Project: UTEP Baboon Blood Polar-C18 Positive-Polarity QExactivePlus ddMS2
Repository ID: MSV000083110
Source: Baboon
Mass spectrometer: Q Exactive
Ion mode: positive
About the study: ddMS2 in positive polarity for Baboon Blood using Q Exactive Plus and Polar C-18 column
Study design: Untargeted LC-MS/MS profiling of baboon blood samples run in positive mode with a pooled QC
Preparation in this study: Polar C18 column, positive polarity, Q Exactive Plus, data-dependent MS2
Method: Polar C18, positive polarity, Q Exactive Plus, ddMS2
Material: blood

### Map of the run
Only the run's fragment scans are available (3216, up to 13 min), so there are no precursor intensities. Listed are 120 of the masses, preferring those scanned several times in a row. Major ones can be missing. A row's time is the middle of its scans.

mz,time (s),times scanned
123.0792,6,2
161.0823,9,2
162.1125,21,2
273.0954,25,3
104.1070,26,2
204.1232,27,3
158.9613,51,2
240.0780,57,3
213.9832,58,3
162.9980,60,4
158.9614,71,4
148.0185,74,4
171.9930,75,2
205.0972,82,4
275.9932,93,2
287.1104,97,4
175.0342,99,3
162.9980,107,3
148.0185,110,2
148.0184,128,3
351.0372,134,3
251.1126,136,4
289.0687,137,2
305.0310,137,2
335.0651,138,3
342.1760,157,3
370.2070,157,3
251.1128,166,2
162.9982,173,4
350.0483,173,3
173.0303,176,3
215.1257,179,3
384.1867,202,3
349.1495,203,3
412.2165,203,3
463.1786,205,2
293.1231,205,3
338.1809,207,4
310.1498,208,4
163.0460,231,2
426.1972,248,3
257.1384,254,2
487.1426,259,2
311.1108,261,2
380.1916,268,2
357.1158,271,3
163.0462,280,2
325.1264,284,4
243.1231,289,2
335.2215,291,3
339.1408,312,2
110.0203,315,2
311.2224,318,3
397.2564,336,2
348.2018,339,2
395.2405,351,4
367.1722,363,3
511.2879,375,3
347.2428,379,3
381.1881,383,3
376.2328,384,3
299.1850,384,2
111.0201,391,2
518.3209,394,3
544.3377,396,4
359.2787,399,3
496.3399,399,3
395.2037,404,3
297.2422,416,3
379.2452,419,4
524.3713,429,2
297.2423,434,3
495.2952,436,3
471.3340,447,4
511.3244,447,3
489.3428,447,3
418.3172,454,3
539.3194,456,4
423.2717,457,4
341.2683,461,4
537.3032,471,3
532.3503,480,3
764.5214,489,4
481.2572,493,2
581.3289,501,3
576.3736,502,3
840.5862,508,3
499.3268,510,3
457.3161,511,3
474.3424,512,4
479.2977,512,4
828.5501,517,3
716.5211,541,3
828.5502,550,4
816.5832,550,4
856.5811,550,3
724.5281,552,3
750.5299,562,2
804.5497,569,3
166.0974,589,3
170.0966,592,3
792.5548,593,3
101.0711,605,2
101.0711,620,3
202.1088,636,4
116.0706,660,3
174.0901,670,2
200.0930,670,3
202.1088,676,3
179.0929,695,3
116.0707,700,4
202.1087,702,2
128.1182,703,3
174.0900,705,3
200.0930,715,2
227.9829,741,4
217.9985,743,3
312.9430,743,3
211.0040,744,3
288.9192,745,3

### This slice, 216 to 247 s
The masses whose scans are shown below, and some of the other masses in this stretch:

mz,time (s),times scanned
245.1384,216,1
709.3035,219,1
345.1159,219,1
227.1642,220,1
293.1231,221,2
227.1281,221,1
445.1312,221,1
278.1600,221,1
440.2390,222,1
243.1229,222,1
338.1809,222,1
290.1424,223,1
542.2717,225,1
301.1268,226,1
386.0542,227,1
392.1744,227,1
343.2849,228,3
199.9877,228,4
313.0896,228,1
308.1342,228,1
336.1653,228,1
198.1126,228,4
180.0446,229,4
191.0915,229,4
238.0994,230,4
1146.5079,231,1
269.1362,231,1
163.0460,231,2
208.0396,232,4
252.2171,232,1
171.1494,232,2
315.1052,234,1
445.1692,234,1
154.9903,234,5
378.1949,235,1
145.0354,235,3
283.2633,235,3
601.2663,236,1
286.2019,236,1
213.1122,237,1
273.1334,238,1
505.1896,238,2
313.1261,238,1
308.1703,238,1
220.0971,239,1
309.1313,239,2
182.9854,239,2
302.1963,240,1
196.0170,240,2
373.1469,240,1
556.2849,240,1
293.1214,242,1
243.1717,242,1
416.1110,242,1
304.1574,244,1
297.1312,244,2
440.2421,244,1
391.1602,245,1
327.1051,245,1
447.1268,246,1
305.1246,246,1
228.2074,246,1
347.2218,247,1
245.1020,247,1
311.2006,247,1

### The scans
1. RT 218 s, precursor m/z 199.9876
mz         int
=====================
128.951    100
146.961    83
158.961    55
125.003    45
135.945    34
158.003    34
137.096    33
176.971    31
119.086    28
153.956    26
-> Likely iron adduct ion: FeC5H8N2O3+. (p = 0.95)

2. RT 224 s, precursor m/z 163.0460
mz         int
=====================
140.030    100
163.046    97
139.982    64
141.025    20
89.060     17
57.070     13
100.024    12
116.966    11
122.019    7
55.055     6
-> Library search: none. No confident formula. Low-mass fragments fit 89.060 C4H9O2+.

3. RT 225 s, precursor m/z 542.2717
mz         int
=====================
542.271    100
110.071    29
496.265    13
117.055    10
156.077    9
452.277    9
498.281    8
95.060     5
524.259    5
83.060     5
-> Best ion formula, uncertain: C26H36N7O6+. (p = 0.80).
Peaks: 542.271: C26H36N7O6+ precursor; 498.281: C25H36N7O4+ loss of CO2; 496.265: C25H34N7O4+ loss of CH2O2; 452.277: C24H34N7O2+ loss of C2H2O4; 156.077: C6H10N3O2+; 117.055: C5H9O3+; 110.071: C5H8N3+; 95.060: C5H7N2+; 83.060: C4H7N2+

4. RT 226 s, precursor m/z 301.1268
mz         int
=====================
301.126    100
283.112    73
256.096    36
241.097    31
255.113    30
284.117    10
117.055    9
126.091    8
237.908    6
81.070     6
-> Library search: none. No confident formula. Low-mass fragments fit 126.091 C7H12NO+, 117.055 C5H9O3+, 81.070 C6H9+.

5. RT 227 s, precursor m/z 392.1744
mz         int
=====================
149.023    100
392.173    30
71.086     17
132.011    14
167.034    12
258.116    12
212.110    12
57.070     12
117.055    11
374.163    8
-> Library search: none. Ranked ion formulas (unconfirmed): C17H30NO7S+, score 0.69. Top candidate: [M+H]+ of C17H29NO7S. If C17H30NO7S+: assigned ions: 374.163 C17H28NO6S+, 258.116 C12H20NO3S+, 212.110 C11H18NOS+, 167.034 C8H7O4+, 149.023 C8H5O3+, 132.011 C4H6NO2S+, 117.055 C5H9O3+, 71.086 C5H11+, 57.070 C4H9+. Neutral losses: C6H12O6 to 212.110.

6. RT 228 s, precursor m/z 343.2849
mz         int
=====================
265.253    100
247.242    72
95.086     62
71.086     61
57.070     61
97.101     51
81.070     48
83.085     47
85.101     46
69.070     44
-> Tentatively 9-acetyloxyoctadecanoic acid, CCCCCCCCCC(CCCCCCCC(=O)O)OC(C)=O or a related isomer (C20H38O4, [M+H]+). (p = 0.51).
Peaks: 265.253: C18H33O+ loss of C2H6O3; 247.242: C18H31+; 97.101: C7H13+; 95.086: C7H11+; 85.101: C6H13+; 83.085: C6H11+; 81.070: C6H9+; 71.086: C5H11+; 69.070: C5H9+; 57.070: C4H9+
Ranked candidates for C20H38O4 [M+H]+: 9-acetyloxyoctadecanoic acid, CCCCCCCCCC(CCCCCCCC(=O)O)OC(C)=O: 0.04; 12-acetyloxyoctadecanoic acid, CCCCCCC(CCCCCCCCCCC(=O)O)OC(C)=O: 0.04; 8-acetyloxyoctadecanoic acid, CCCCCCCCCCC(CCCCCCC(=O)O)OC(C)=O: 0.04; 10-acetyloxyoctadecanoic acid, CCCCCCCCC(CCCCCCCCC(=O)O)OC(C)=O: 0.03; none of these: 0.85

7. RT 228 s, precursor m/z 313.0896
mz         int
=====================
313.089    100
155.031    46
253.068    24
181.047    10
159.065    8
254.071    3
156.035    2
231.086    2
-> C12H18NaO8+; most likely C12H18O8 as [M+Na]+. No structure assigned. (p = 1.00).
Peaks: 313.089: C12H18NaO8+ precursor; 253.068: C10H14NaO6+ loss of C2H4O2; 231.086: C10H15O6+ loss of C2H3NaO2; 181.047: C7H10NaO4+; 159.065: C7H11O4+; 155.031: C5H8NaO4+
Ranked candidates for C12H18O8 [M+Na]+: 2,3-diacetyloxypropyl 2-acetyloxypropanoate, CC(=O)OCC(COC(=O)C(C)OC(C)=O)OC(C)=O: 0.18; 2-(2-acetyloxypropanoyloxy)ethyl 2-acetyloxypropanoate, CC(=O)OC(C)C(=O)OCCOC(=O)C(C)OC(C)=O: 0.09; 2-(3-acetyloxypropanoyloxy)ethyl 3-acetyloxypropanoate, CC(=O)OCCC(=O)OCCOC(=O)CCOC(C)=O: 0.04; CC(=O)OCC(COC(C)=O)OC(=O)C(C)OC(C)=O (in silico): 0.03; none of these: 0.66

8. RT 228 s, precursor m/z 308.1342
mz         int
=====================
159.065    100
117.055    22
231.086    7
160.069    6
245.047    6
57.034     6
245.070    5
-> Comes out with scan 7, and the two masses fit one molecule, C12H18O8, as [M+Na]+ there and [M+NH4]+ here. The ion is then C12H22NO8+.
Peaks: 231.086: C10H15O6+ loss of C2H7NO2; 159.065: C7H11O4+; 117.055: C5H9O3+; 57.034: C3H5O+
Ranked candidates for C12H18O8 [M+NH4]+: 2,3-diacetyloxypropyl 2-acetyloxypropanoate, CC(=O)OCC(COC(=O)C(C)OC(C)=O)OC(C)=O: 0.26; CC(=O)OCC(COC(C)=O)OC(=O)C(C)OC(C)=O (in silico): 0.12; 2-(2-acetyloxypropanoyloxy)ethyl 2-acetyloxypropanoate, CC(=O)OC(C)C(=O)OCCOC(=O)C(C)OC(C)=O: 0.04; none of these: 0.58

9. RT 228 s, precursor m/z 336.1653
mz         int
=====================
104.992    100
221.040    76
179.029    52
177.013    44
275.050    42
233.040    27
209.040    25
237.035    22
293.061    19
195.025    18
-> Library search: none. No confident formula.

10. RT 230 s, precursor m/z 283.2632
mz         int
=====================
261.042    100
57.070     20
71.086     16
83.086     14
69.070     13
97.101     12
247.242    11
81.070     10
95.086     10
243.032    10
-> Composition C18H35O2+; not identified further.

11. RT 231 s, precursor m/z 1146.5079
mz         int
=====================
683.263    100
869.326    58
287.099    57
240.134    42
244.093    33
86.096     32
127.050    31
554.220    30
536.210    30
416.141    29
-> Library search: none. No confident formula. Low-mass fragments fit 127.050 C5H7N2O2+, 86.096 C5H12N+.

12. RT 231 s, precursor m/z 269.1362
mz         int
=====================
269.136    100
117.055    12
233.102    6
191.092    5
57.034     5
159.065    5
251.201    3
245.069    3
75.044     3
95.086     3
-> Best ion formula, uncertain: C12H22NaO5+. This ion alone may not settle the call. (p = 0.50).
Peaks: 269.136: C12H22NaO5+ precursor; 191.092: C8H15O5+ loss of C4H7Na; 159.065: C7H11O4+; 117.055: C5H9O3+; 95.086: C7H11+; 75.044: C3H7O2+; 57.034: C3H5O+

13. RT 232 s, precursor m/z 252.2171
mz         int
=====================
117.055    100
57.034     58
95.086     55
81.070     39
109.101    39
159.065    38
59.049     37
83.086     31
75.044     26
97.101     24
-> Best ion formula, uncertain: C12H30NO4+. The call may need more than this one scan. (p = 0.56).
Peaks: 117.055: C5H9O3+; 109.101: C8H13+; 97.101: C7H13+; 95.086: C7H11+; 83.086: C6H11+; 81.070: C6H9+; 75.044: C3H7O2+; 59.049: C3H7O+; 57.034: C3H5O+

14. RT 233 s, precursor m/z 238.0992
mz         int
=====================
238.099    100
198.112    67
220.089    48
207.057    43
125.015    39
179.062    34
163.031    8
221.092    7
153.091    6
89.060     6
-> [M+H]+ of C13H16ClNO, probably Ketamine, CNC1(c2ccccc2Cl)CCCCC1=O. (p = 0.83). Likely class: Benzene and substituted derivatives.
Peaks: 238.099: C13H17ClNO+ precursor; 220.089: C13H15ClN+ loss of H2O; 207.057: C12H12ClO+ loss of CH5N; 179.062: C11H12Cl+ loss of C2H5NO; 163.031: C10H8Cl+ loss of C3H9NO; 125.015: C7H6Cl+ chlorobenzyl
Ranked candidates for C13H16ClNO [M+H]+: Ketamine, CNC1(c2ccccc2Cl)CCCCC1=O: 0.83; 1-(2-Chloro-N-methylbenzimidoyl)cyclopentanol, CN=C(c1ccccc1Cl)C1(O)CCCC1: 0.05; 1-(2-chlorophenyl)-2-methyliminocyclohexan-1-ol, CN=C1CCCCC1(O)c1ccccc1Cl: 0.04; none of these: 0.08

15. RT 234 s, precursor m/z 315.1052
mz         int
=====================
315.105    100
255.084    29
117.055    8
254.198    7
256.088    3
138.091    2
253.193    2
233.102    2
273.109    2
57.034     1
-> C12H20NaO8+; most likely C12H20O8 as [M+Na]+. No structure assigned. This ion alone may not settle the call. (p = 0.87).
Peaks: 315.105: C12H20NaO8+ precursor; 255.084: C10H16NaO6+ loss of C2H4O2; 233.102: C10H17O6+ loss of C2H3NaO2; 117.055: C5H9O3+; 57.034: C3H5O+

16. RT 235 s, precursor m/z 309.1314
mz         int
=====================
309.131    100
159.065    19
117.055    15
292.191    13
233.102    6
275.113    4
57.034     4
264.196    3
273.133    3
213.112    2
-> Tentatively C=C(C)C(=O)OCCOCCOCCOC(=O)C(=C)C (C14H22O6, [M+Na]+). This ion alone may not settle the call. (p = 0.62).
Peaks: 309.131: C14H22NaO6+ precursor; 273.133: C13H21O6+ loss of CHNa; 233.102: C10H17O6+ loss of C4H5Na; 213.112: C11H17O4+ loss of C3H5NaO2; 159.065: C7H11O4+; 117.055: C5H9O3+; 57.034: C3H5O+

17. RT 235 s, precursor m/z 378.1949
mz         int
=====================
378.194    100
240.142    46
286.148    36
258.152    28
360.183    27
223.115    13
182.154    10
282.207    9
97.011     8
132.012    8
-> Best ion formula, uncertain: C17H32NO6S+. (p = 0.52).
Peaks: 378.194: C17H32NO6S+ precursor; 360.183: C17H30NO5S+ loss of H2O; 286.148: C14H24NO3S+ loss of C3H8O3; 282.207: C16H28NO3+ loss of CH4O3S; 258.152: C13H24NO2S+; 240.142: C13H22NOS+; 182.154: C11H20NO+; 132.012: C4H6NO2S+; 97.011: C5H5S+

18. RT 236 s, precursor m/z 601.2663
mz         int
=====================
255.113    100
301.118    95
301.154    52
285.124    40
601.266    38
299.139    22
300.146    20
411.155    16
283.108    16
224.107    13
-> C33H37N4O7+; most likely C33H36N4O7 as [M+H]+. No structure assigned. (p = 0.97). Likely class: Tetrapyrroles and derivatives.
Peaks: 601.266: C33H37N4O7+ precursor; 411.155: C22H23N2O6+; 301.154: C17H21N2O3+; 301.118: C16H17N2O4+; 300.146: C17H20N2O3+•; 299.139: C17H19N2O3+; 285.124: C16H17N2O3+; 283.108: C16H15N2O3+; 255.113: C15H15N2O2+; 224.107: C15H14NO+

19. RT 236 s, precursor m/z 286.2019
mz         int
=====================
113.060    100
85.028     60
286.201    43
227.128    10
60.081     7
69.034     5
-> Lipid: CAR 8:1 (C15H27NO4, [M+H]+). Double-bond position and branching are not determined.
Peaks: 286.201: C15H28NO4+ precursor; 227.128: C12H19O4+ loss of C3H9N; 113.060: C6H9O2+; 85.028: C4H5O2+; 69.034: C4H5O+; 60.081: C3H10N+

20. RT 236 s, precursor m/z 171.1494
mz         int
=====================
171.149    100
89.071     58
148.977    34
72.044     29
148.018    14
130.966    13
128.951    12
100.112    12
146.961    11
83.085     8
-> Tentatively 3-Cyclohexyl-1,1-dimethylurea, CN(C)C(=O)NC1CCCCC1 or a related isomer (C9H18N2O, [M+H]+). (p = 0.56).
Peaks: 171.149: C9H19N2O+ precursor; 100.112: C6H14N+ loss of C3H5NO; 89.071: C3H9N2O+ loss of C6H10; 83.085: C6H11+ loss of C3H8N2O; 72.044: C3H6NO+ loss of C6H13N
Ranked candidates for C9H18N2O [M+H]+: 3-Cyclohexyl-1,1-dimethylurea, CN(C)C(=O)NC1CCCCC1: 0.31; none of these: 0.69

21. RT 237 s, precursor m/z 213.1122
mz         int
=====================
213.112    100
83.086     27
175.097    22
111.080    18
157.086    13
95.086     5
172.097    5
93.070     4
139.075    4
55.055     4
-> Composition C11H17O4+; not identified further. (p = 0.99).
Peaks: 213.112: C11H17O4+ precursor; 175.097: C8H15O4+ loss of C3H2; 157.086: C8H13O3+ loss of C3H4O; 139.075: C8H11O2+ loss of C3H6O2; 111.080: C7H11O+; 95.086: C7H11+; 93.070: C7H9+; 83.086: C6H11+; 55.055: C4H7+

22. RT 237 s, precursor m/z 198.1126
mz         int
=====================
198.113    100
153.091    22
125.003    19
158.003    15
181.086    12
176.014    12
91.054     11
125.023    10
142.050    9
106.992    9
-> Best ion formula, uncertain: C10H16NO3+. (p = 0.76).
Peaks: 198.113: C10H16NO3+ precursor; 181.086: C10H13O3+ loss of NH3; 153.091: C9H13O2+ loss of CH3NO; 142.050: C6H8NO3+ loss of C4H8; 125.023: C6H5O3+ loss of C4H11N; 91.054: C7H7+

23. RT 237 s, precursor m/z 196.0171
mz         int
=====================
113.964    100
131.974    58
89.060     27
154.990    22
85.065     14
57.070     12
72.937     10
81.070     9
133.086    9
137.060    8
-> Likely iron adduct ion: FeC6H10N3O+. (p = 0.73)

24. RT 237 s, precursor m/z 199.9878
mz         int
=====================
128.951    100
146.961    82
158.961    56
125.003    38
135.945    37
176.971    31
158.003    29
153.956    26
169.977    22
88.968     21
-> Likely iron adduct ion: FeC5H8N2O3+. (p = 0.95)

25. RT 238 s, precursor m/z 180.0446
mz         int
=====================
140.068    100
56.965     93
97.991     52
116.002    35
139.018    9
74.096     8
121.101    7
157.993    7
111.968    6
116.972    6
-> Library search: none. No confident formula.

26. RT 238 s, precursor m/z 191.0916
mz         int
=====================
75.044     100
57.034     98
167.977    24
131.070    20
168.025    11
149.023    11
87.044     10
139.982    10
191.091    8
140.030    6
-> C8H15O5+; most likely C8H14O5 as [M+H]+. No structure assigned. (p = 0.78).
Peaks: 191.091: C8H15O5+ precursor; 131.070: C6H11O3+ loss of C2H4O2; 87.044: C4H7O2+; 75.044: C3H7O2+; 57.034: C3H5O+

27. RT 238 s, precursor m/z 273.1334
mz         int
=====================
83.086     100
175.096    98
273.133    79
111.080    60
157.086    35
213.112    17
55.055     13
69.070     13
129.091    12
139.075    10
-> Best ion formula, uncertain: C13H21O6+. (p = 0.59).
Peaks: 273.133: C13H21O6+ precursor; 213.112: C11H17O4+ loss of C2H4O2; 175.096: C8H15O4+ loss of C5H6O2; 157.086: C8H13O3+; 139.075: C8H11O2+; 129.091: C7H13O2+; 111.080: C7H11O+; 83.086: C6H11+; 69.070: C5H9+; 55.055: C4H7+

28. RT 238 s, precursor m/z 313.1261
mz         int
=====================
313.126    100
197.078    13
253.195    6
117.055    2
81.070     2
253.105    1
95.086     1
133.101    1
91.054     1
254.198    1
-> C13H22NaO7+; most likely C13H22O7 as [M+Na]+. No structure assigned. This ion alone may not settle the call. (p = 0.92).
Peaks: 313.126: C13H22NaO7+ precursor; 253.105: C11H18NaO5+ loss of C2H4O2; 197.078: C8H14NaO4+; 133.101: C10H13+; 117.055: C5H9O3+; 95.086: C7H11+; 91.054: C7H7+; 81.070: C6H9+

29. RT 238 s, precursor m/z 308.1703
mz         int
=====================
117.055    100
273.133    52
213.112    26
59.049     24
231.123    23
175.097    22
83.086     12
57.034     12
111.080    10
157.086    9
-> Elutes with scan 28, and the two masses fit one molecule, C13H22O7, as [M+Na]+ there and [M+NH4]+ here. The ion is then C13H26NO7+.
Peaks: 273.133: C13H21O6+ loss of H2O + NH3; 231.123: C11H19O5+ loss of C2H7NO2; 213.112: C11H17O4+; 175.097: C8H15O4+; 157.086: C8H13O3+; 117.055: C5H9O3+; 111.080: C7H11O+; 83.086: C6H11+; 59.049: C3H7O+; 57.034: C3H5O+

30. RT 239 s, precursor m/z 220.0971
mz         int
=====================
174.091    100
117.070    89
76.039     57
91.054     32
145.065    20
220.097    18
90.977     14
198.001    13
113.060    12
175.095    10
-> Composition C12H14NO3+; not identified further. (p = 0.99).
Peaks: 220.097: C12H14NO3+ precursor; 174.091: C11H12NO+ loss of CH2O2; 145.065: C10H9O+ loss of C2H5NO2; 117.070: C9H9+; 113.060: C6H9O2+; 91.054: C7H7+; 76.039: C2H6NO2+

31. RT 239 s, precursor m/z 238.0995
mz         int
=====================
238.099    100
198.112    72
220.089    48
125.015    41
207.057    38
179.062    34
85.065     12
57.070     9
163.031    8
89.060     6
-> [M+H]+ of C13H16ClNO, probably Ketamine, CNC1(c2ccccc2Cl)CCCCC1=O. (p = 0.83).
Peaks: 238.099: C13H17ClNO+ precursor; 220.089: C13H15ClN+ loss of H2O; 207.057: C12H12ClO+ loss of CH5N; 179.062: C11H12Cl+ loss of C2H5NO; 163.031: C10H8Cl+ loss of C3H9NO; 125.015: C7H6Cl+ chlorobenzyl; 85.065: C5H9O+; 57.070: C4H9+
Ranked candidates for C13H16ClNO [M+H]+: Ketamine, CNC1(c2ccccc2Cl)CCCCC1=O: 0.83; 1-(2-Chloro-N-methylbenzimidoyl)cyclopentanol, CN=C(c1ccccc1Cl)C1(O)CCCC1: 0.05; 1-(2-chlorophenyl)-2-methyliminocyclohexan-1-ol, CN=C1CCCCC1(O)c1ccccc1Cl: 0.04; none of these: 0.08

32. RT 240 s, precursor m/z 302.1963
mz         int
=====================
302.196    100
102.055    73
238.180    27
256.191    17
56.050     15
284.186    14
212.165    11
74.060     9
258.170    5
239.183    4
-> Composition C15H28NO5+; not identified further. (p = 1.00).
Peaks: 302.196: C15H28NO5+ precursor; 284.186: C15H26NO4+ loss of H2O; 258.170: C13H24NO4+ loss of C2H4O; 256.191: C14H26NO3+ loss of CH2O2; 238.180: C14H24NO2+ loss of CH2O2 + H2O; 212.165: C12H22NO2+ loss of C3H6O3; 102.055: C4H8NO2+; 74.060: C3H8NO+; 56.050: C3H6N+

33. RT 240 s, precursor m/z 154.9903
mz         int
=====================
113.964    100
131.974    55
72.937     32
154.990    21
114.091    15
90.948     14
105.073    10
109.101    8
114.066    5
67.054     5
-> Likely iron adduct ion: FeC4H7N2O+. (p = 0.93)

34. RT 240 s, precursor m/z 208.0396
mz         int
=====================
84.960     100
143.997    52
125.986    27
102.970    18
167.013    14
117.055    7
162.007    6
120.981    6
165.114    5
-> Likely calcium adduct ion: CaC7H10N3O2+. (p = 0.63)

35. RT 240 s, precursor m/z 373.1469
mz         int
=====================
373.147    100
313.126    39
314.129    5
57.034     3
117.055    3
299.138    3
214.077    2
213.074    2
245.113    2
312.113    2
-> C15H26NaO9+; most likely C15H26O9 as [M+Na]+. No structure assigned. (p = 0.96).
Peaks: 373.147: C15H26NaO9+ precursor; 313.126: C13H22NaO7+ loss of C2H4O2; 213.074: C8H14NaO5+; 117.055: C5H9O3+; 57.034: C3H5O+
Ranked candidates for C15H26O9 [M+Na]+: (5,6-diacetyloxy-2,3,4-trimethoxyhexyl) acetate, COC(COC(C)=O)C(OC)C(OC)C(COC(C)=O)OC(C)=O: 0.19; none of these: 0.81

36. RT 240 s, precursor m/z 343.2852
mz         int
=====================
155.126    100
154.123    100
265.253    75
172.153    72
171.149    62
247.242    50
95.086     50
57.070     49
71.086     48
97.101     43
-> C20H39O4+; most likely C20H38O4 as [M+H]+. No structure assigned. A better scan would help confirm this. (p = 0.76).
Peaks: 265.253: C18H33O+ loss of C2H6O3; 247.242: C18H31+; 97.101: C7H13+; 95.086: C7H11+; 71.086: C5H11+; 57.070: C4H9+
Ranked candidates for C20H38O4 [M+H]+: 9-acetyloxyoctadecanoic acid, CCCCCCCCCC(CCCCCCCC(=O)O)OC(C)=O: 0.07; 12-acetyloxyoctadecanoic acid, CCCCCCC(CCCCCCCCCCC(=O)O)OC(C)=O: 0.05; 8-acetyloxyoctadecanoic acid, CCCCCCCCCCC(CCCCCCC(=O)O)OC(C)=O: 0.04; none of these: 0.84

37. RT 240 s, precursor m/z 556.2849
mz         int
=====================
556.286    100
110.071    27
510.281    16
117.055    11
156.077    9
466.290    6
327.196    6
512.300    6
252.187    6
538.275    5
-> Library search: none. Ranked ion formulas (unconfirmed): C26H42N3O10+, score 0.44. Neutral losses: H2O to 538.275, CH2O2 to 510.281. Low-mass fragments fit 156.077 C6H10N3O2+, 117.055 C5H9O3+, 110.071 C5H8N3+.

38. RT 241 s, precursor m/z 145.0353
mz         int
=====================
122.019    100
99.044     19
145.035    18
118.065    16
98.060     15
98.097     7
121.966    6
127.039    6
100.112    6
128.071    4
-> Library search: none. No confident formula. Low-mass fragments fit 99.044 C5H7O2+.

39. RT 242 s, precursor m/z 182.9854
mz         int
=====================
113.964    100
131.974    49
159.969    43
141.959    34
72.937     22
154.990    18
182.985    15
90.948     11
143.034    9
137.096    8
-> Reads as inorganic or metal-containing ion. (p = 0.80)

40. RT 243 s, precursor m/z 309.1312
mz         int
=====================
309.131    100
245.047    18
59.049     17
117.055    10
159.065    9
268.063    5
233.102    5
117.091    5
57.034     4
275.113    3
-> Composition C14H22NaO6+; not identified further. This ion alone may not settle the call. (p = 0.97).
Peaks: 309.131: C14H22NaO6+ precursor; 233.102: C10H17O6+ loss of C4H5Na; 159.065: C7H11O4+; 117.091: C6H13O2+; 117.055: C5H9O3+; 59.049: C3H7O+; 57.034: C3H5O+

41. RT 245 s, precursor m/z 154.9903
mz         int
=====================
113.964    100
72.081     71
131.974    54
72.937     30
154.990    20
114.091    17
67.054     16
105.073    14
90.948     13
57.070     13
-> Likely iron adduct ion: FeC4H7N2O+. (p = 0.94)

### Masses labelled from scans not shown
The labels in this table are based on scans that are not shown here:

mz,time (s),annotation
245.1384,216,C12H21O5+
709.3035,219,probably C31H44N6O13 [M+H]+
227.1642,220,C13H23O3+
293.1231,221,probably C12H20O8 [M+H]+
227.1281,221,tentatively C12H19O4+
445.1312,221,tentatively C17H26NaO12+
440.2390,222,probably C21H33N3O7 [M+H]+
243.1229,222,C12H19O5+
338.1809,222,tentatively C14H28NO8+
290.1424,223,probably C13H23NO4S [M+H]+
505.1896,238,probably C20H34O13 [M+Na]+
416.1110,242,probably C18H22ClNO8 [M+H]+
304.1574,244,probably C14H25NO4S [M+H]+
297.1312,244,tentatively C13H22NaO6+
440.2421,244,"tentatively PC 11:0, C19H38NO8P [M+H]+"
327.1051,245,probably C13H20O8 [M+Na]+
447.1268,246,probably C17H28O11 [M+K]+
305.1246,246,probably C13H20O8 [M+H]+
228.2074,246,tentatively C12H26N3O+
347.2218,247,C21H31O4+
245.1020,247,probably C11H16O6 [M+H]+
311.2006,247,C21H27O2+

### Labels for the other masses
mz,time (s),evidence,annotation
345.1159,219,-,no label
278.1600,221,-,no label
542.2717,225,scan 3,tentatively C26H36N7O6+
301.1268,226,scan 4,no label
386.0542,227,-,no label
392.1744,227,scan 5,no label
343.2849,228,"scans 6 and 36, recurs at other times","tentatively 9-acetyloxyoctadecanoic acid or an isomer, C20H38O4 [M+H]+ (perhaps background, or a peak's tail)"
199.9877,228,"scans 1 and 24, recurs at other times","probably an iron adduct ion (perhaps background, or a peak's tail)"
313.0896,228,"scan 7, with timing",probably [M+Na]+ of the molecule that gives 308.1342 (C12H18O8)
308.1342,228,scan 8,probably C12H18O8 [M+NH4]+
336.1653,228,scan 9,no label
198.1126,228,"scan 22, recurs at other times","tentatively C10H16NO3+ (perhaps background, or a peak's tail)"
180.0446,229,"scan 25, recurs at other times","no label (perhaps background, or a peak's tail)"
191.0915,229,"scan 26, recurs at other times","probably C8H14O5 [M+H]+ (perhaps background, or a peak's tail)"
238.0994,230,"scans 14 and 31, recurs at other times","likely Ketamine, C13H16ClNO [M+H]+ (perhaps background, or a peak's tail)"
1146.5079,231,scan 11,no label
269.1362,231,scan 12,tentatively C12H22NaO5+
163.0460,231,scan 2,no label
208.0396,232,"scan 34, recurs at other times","probably a calcium adduct ion (perhaps background, or a peak's tail)"
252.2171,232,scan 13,tentatively C12H30NO4+
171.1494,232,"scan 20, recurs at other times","tentatively 3-Cyclohexyl-1,1-dimethylurea or an isomer, C9H18N2O [M+H]+ (perhaps background, or a peak's tail)"
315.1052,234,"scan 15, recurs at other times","probably C12H20O8 [M+Na]+ (perhaps background, or a peak's tail)"
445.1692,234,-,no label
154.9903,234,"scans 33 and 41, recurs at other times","probably an iron adduct ion (perhaps background, or a peak's tail)"
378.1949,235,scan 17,tentatively C17H32NO6S+
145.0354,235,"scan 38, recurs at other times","no label (perhaps background, or a peak's tail)"
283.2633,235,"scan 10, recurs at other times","probably C18H35O2+ (perhaps background, or a peak's tail)"
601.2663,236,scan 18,probably C33H36N4O7 [M+H]+
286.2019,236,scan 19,"CAR 8:1, C15H27NO4 [M+H]+"
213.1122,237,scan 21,C11H17O4+
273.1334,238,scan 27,tentatively C13H21O6+
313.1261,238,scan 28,probably C13H22O7 [M+Na]+
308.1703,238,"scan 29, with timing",probably [M+NH4]+ of the molecule that gives 313.1261 (C13H22O7)
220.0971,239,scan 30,C12H14NO3+
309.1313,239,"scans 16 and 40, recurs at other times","tentatively C=C(C)C(=O)OCCOCCOCCOC(=O)C(=C)C, C14H22O6 [M+Na]+, usually a lab contaminant (perhaps background, or a peak's tail)"
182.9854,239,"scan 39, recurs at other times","probably an inorganic or metal-containing ion (perhaps background, or a peak's tail)"
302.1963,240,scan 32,C15H28NO5+
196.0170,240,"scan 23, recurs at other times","probably an iron adduct ion (perhaps background, or a peak's tail)"
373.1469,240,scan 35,probably C15H26O9 [M+Na]+
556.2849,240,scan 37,no label
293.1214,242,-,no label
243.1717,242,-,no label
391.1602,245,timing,probably [M+H-H2O]+ of the molecule that gives 447.1268 (C17H28O11)

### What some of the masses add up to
- At 228 s, 2 masses probably come from one molecule, C12H18O8: 308.1342 [M+NH4]+ and 313.0896 [M+Na]+.
- At 238 s, 2 masses probably come from one molecule, C13H22O7: 313.1261 [M+Na]+ and 308.1703 [M+NH4]+.
- At 246 s, 2 masses probably come from one molecule, C17H28O11: 447.1268 [M+K]+ and 391.1602 [M+H-H2O]+.